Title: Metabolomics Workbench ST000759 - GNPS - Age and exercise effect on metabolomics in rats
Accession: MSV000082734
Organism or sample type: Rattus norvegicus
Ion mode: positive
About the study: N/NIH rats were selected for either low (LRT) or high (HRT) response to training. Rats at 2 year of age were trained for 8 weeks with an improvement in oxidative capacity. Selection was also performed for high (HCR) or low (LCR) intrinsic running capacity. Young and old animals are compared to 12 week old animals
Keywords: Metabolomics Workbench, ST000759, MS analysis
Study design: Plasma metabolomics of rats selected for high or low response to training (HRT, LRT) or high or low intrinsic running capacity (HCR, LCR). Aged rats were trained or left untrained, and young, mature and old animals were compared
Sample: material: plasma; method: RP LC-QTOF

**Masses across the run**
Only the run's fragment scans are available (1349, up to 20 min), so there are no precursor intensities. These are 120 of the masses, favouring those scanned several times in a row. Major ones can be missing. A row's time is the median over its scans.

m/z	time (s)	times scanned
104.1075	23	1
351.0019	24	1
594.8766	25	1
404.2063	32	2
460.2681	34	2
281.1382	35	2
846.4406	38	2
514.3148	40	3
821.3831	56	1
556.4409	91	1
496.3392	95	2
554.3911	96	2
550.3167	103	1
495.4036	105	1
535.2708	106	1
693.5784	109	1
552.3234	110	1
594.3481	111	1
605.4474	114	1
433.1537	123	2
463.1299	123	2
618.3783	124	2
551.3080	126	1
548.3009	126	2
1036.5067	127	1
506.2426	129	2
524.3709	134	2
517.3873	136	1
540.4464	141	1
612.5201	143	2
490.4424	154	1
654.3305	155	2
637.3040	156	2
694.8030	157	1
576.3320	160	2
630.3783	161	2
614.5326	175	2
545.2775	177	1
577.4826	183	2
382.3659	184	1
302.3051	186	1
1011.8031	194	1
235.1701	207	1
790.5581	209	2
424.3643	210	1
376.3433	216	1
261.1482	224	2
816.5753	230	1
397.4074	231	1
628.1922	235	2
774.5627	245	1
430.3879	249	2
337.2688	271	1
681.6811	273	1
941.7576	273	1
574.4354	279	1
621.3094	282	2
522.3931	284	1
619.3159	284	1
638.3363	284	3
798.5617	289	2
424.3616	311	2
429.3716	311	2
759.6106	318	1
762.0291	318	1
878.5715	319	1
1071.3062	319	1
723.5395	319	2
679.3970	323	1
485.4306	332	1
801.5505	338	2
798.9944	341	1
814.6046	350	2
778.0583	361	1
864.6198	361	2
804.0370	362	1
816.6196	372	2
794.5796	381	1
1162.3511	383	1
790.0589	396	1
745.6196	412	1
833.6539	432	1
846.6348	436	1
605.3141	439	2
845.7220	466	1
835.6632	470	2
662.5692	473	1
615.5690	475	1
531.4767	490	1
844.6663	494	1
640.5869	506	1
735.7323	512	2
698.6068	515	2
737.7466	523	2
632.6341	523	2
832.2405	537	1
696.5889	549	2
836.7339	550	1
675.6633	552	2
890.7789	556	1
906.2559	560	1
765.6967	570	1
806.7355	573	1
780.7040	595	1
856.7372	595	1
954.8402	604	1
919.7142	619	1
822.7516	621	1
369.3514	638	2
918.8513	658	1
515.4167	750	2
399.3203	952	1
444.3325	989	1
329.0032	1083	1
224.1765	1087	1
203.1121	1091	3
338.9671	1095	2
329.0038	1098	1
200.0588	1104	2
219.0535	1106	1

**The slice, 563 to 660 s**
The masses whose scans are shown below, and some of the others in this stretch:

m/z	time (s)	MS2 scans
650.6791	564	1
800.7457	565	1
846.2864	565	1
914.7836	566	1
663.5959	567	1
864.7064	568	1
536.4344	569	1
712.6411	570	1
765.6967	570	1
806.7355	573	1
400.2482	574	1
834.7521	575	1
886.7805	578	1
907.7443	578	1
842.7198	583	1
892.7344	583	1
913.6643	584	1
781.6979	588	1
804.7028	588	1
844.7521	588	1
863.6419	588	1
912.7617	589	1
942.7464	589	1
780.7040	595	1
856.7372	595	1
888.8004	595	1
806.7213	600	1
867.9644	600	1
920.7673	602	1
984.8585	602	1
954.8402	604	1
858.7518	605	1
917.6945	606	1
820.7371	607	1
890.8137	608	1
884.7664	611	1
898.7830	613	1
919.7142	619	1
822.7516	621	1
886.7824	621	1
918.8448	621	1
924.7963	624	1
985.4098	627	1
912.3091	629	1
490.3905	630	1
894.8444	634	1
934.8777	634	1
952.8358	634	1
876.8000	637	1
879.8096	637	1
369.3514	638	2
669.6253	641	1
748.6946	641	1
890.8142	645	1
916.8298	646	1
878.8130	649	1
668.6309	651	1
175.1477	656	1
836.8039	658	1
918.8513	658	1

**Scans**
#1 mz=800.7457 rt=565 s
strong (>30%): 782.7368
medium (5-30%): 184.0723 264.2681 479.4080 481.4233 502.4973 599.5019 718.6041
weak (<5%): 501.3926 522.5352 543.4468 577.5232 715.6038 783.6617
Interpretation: C52H98NO4+; most likely C52H97NO4 as [M+H]+. No structure assigned. Confidence 0.89.
Annotated peaks:
m/z 782.7368 C52H96NO3+
m/z 502.4973 C34H64NO+
m/z 479.4080 C30H55O4+
m/z 264.2681 C18H34N+
Ranked candidates for C52H97NO4 [M+H]+:
CCCCCC=CCC=CCCCCCCCC(=O)OCC(NC(=O)CCCCCCCCCCCCCCC)C(O)C=CCCCCCCCCCCCCC (in silico), p=0.18
none of these, p=0.82

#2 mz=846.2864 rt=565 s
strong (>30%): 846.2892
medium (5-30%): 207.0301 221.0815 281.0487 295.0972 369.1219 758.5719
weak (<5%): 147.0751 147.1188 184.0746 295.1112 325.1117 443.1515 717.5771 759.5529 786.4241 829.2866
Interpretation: Reads as siloxane background ion. A better scan would help confirm this. Confidence 0.93.

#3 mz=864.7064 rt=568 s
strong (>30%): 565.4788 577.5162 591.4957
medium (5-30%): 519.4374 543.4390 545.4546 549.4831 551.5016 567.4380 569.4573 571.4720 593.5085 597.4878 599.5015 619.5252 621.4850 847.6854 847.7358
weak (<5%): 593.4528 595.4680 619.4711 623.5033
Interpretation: Ion formula C55H94NO6+; adduct and structure open. A better scan would help confirm this.

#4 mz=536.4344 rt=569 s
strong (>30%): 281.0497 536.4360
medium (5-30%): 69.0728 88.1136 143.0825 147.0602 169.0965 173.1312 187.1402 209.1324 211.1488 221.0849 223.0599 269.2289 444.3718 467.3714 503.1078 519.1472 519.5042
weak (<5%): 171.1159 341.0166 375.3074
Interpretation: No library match. No confident formula.

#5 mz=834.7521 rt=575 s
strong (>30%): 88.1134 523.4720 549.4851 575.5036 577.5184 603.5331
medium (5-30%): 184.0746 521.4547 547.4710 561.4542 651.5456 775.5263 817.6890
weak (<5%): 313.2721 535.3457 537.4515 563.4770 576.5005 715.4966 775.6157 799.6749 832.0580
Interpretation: Tentative composition C52H100NO6+. Confidence 0.63.
Annotated peaks:
m/z 603.5331 C39H71O4+
m/z 577.5184 C37H69O4+
m/z 575.5036 C37H67O4+
m/z 547.4710 C35H63O4+
m/z 523.4720 C33H63O4+
m/z 521.4547 C33H61O4+

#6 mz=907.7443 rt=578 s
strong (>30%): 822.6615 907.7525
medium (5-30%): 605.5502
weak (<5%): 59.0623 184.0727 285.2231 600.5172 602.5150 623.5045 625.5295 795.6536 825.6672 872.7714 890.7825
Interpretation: Tentative composition C57H99N2O6+. Another ion of the same compound would help confirm this. Confidence 0.61.
Annotated peaks:
m/z 907.7525 C57H99N2O6+ precursor
m/z 822.6615 C52H88NO6+

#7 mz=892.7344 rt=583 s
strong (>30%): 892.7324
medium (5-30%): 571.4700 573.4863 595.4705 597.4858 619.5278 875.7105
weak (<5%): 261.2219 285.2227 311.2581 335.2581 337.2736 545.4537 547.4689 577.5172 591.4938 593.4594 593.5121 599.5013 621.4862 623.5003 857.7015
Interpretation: Level 3: TG 54:8 | C57H94O6 | [M+NH4]+.
Annotated peaks:
m/z 892.7324 C57H98NO6+ precursor
m/z 875.7105 C57H95O6+
m/z 857.7015 C57H93O5+
m/z 621.4862 C41H65O4+
m/z 619.5278 C39H71O5+
m/z 599.5013 C39H67O4+
m/z 597.4858 C39H65O4+
m/z 595.4705 C39H63O4+
m/z 593.5121 C37H69O5+
m/z 593.4594 C39H61O4+
m/z 577.5172 C37H69O4+
m/z 573.4863 C37H65O4+
m/z 337.2736 C21H37O3+
m/z 335.2581 C21H35O3+
m/z 311.2581 C19H35O3+
m/z 285.2227 C20H29O+
m/z 261.2219 C18H29O+

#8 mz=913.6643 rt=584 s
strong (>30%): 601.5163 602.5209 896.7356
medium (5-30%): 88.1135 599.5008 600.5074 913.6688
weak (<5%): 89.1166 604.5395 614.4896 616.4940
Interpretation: Elutes with scan 7, and the two masses fit one molecule, C57H94O6, as [M+NH4]+ there and [M+K]+ here. That would make the ion C57H94KO6+.
Annotated peaks:
m/z 913.6688 C57H94KO6+ precursor
m/z 602.5209 C41H71K+•
m/z 601.5163 C41H70K+
m/z 600.5074 C41H69K+•
m/z 599.5008 C41H68K+

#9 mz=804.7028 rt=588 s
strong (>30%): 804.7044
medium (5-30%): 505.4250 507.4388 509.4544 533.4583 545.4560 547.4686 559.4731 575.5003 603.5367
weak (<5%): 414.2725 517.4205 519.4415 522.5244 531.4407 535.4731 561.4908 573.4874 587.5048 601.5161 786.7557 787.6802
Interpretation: Ion formula C50H94NO6+; adduct and structure open. Confidence 0.98. Class: Glycerolipids.
Annotated peaks:
m/z 804.7044 C50H94NO6+ precursor
m/z 787.6802 C50H91O6+
m/z 603.5367 C39H71O4+
m/z 587.5048 C38H67O4+
m/z 573.4874 C37H65O4+
m/z 561.4908 C36H65O4+
m/z 559.4731 C36H63O4+
m/z 545.4560 C35H61O4+
m/z 535.4731 C34H63O4+
m/z 533.4583 C34H61O4+
m/z 531.4407 C34H59O4+
m/z 522.5244 C34H68NO2+
m/z 519.4415 C33H59O4+
m/z 505.4250 C32H57O4+

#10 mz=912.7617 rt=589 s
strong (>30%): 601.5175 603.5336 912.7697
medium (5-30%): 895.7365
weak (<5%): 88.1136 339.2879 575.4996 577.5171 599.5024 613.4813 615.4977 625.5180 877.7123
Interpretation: Tentative composition C57H102NO7+.
Annotated peaks:
m/z 912.7697 C57H102NO7+ precursor
m/z 895.7365 C57H99O7+
m/z 625.5180 C41H69O4+
m/z 613.4813 C39H65O5+
m/z 603.5336 C39H71O4+
m/z 601.5175 C39H69O4+
m/z 599.5024 C39H67O4+
m/z 577.5171 C37H69O4+

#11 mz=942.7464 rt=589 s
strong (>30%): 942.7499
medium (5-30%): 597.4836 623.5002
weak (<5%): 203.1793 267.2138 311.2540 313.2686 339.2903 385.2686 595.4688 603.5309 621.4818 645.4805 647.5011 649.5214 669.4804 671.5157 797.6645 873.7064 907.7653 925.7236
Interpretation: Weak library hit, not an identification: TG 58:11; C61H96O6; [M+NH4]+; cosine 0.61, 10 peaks. No confident formula. Mass differences fit NH3 to 925.7236.

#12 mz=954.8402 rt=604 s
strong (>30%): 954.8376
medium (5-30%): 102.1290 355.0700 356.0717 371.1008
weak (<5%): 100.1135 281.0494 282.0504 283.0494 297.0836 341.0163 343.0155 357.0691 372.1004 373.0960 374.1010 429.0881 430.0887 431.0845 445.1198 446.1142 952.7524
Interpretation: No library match. No confident formula. By mass alone: 102.1290 C6H16N+.

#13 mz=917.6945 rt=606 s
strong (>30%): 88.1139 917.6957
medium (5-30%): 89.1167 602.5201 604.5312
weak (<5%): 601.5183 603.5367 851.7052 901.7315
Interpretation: Ion formula C57H98KO6+; adduct and structure open. Another ion of the same compound would help confirm this.

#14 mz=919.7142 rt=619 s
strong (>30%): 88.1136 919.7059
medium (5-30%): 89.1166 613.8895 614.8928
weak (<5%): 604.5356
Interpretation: Ion formula C57H100KO6+; adduct and structure open. Another ion of the same compound would help confirm this.

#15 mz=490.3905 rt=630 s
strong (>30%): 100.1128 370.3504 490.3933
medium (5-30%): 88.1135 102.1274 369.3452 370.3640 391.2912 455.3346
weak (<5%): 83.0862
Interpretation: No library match. No confident formula. By mass alone: 102.1274 C6H16N+, 100.1128 C6H14N+, 83.0862 C6H11+.

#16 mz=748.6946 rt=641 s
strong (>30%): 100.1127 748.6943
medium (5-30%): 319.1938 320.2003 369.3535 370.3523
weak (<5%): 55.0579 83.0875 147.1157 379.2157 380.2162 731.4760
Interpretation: Tentative composition C51H90NO2+. Confidence 0.43.
Annotated peaks:
m/z 748.6943 C51H90NO2+ precursor
m/z 369.3535 C27H45+

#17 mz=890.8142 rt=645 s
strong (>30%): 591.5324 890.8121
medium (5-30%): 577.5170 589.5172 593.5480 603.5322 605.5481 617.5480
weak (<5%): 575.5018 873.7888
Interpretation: triacylglycerol; TG 53:2; C56H104O6; [M+NH4]+.
Annotated peaks:
m/z 890.8121 C56H108NO6+ precursor
m/z 589.5172 C38H69O4+
m/z 577.5170 C37H69O4+
m/z 575.5018 C37H67O4+

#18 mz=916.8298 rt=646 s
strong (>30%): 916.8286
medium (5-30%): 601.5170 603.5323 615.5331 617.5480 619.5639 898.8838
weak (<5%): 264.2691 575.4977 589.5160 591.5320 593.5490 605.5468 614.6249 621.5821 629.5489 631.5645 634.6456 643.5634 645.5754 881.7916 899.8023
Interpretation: Tentative composition C56H111NNaO6+. Another ion of the same compound would help confirm this. Confidence 0.51.
Annotated peaks:
m/z 916.8286 C56H111NNaO6+ precursor
m/z 899.8023 C56H108NaO6+
m/z 643.5634 C40H76NaO4+
m/z 629.5489 C39H74NaO4+
m/z 617.5480 C38H74NaO4+
m/z 615.5331 C38H72NaO4+
m/z 605.5468 C37H74NaO4+
m/z 603.5323 C37H72NaO4+
m/z 601.5170 C37H70NaO4+
m/z 591.5320 C36H72NaO4+
m/z 589.5160 C36H70NaO4+
m/z 264.2691 C18H34N+

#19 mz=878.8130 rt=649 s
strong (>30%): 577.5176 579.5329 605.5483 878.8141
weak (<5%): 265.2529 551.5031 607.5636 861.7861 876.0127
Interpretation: Level 3: TG 52:1 | C55H104O6 | [M+NH4]+.
Annotated peaks:
m/z 878.8141 C55H108NO6+ precursor
m/z 605.5483 C39H73O4+
m/z 579.5329 C37H71O4+
m/z 577.5176 C37H69O4+

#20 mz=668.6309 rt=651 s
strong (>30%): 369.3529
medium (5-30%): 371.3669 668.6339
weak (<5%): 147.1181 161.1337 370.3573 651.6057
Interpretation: Fragments are those of a cholesteryl ester. Mass fits CE 18:1, C45H78O2, as [M+NH4]+.
Annotated peaks:
m/z 668.6339 C45H82NO2+ precursor
m/z 651.6057 C45H79O2+
m/z 371.3669 C27H47+
m/z 369.3529 C27H45+

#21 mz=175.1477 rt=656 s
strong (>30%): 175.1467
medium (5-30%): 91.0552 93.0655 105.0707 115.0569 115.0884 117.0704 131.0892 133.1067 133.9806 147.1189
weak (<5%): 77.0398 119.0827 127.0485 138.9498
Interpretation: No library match. No confident formula. By mass alone: 117.0704 C9H9+, 105.0707 C8H9+, 91.0552 C7H7+, 77.0398 C6H5+. Possible markers: 91.0552 (benzyl or tropylium).

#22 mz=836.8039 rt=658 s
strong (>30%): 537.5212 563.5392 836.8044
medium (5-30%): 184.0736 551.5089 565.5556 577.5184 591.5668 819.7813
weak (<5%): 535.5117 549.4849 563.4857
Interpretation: Tentative composition C53H106NO5+.
Annotated peaks:
m/z 836.8044 C53H106NO5+ precursor
m/z 819.7813 C53H103O5+
m/z 565.5556 C37H73O3+
m/z 563.5392 C37H71O3+

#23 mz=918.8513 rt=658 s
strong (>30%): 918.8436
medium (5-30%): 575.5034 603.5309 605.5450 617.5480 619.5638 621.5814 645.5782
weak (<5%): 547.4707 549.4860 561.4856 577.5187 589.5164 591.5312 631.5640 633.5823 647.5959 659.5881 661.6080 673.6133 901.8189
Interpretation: Tentative: TG 55:2 (C58H108O6, [M+NH4]+). (triacylglycerol).
Annotated peaks:
m/z 918.8436 C58H112NO6+ precursor
m/z 631.5640 C41H75O4+
m/z 621.5814 C40H77O4+
m/z 619.5638 C40H75O4+

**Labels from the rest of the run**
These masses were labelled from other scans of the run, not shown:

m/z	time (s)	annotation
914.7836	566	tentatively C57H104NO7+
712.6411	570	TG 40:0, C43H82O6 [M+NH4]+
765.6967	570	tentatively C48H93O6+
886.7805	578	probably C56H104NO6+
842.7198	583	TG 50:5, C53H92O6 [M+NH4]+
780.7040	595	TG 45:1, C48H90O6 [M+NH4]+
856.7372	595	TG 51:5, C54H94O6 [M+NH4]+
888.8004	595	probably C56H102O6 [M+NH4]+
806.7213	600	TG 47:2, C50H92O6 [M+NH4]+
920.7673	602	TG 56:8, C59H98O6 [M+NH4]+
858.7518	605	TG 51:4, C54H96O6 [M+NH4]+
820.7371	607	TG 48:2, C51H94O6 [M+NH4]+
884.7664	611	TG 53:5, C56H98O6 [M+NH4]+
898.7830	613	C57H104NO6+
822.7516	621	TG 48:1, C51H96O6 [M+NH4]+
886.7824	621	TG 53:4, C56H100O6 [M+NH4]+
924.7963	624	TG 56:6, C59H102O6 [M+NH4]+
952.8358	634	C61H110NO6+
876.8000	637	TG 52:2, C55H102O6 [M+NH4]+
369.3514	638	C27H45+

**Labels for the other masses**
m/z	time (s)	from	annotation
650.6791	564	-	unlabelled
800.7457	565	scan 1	probably C52H97NO4 [M+H]+
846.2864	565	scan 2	probably a siloxane background ion
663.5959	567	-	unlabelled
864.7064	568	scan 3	probably C55H94NO6+
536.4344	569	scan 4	unlabelled
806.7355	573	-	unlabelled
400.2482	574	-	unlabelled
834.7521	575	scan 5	tentatively C52H100NO6+
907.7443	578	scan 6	tentatively C57H99N2O6+
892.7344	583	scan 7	TG 54:8, C57H94O6 [M+NH4]+
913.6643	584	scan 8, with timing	probably [M+K]+ of the molecule that gives 892.7344 (TG 54:8)
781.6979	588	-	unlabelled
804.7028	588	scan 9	C50H94NO6+
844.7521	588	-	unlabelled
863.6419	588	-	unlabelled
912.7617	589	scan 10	tentatively C57H102NO7+
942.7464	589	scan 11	unlabelled
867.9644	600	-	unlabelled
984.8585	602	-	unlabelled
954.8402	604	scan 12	unlabelled
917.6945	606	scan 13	probably C57H98KO6+
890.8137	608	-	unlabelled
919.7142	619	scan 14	probably C57H100KO6+
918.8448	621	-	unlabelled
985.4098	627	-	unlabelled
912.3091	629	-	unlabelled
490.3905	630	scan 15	unlabelled
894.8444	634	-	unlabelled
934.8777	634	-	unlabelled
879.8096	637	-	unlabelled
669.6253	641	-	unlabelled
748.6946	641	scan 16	tentatively C51H90NO2+
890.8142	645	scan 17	TG 53:2, C56H104O6 [M+NH4]+
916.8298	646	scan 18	tentatively C56H111NNaO6+
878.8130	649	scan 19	TG 52:1, C55H104O6 [M+NH4]+
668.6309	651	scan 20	CE 18:1, C45H78O2 [M+NH4]+
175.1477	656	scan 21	unlabelled
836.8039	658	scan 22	tentatively C53H106NO5+
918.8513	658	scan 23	tentatively TG 55:2 or an isomer, C58H108O6 [M+NH4]+

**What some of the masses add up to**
- At 583 s, 2 masses probably come from one molecule, TG 54:8 (C57H94O6): 892.7344 [M+NH4]+ and 913.6643 [M+K]+.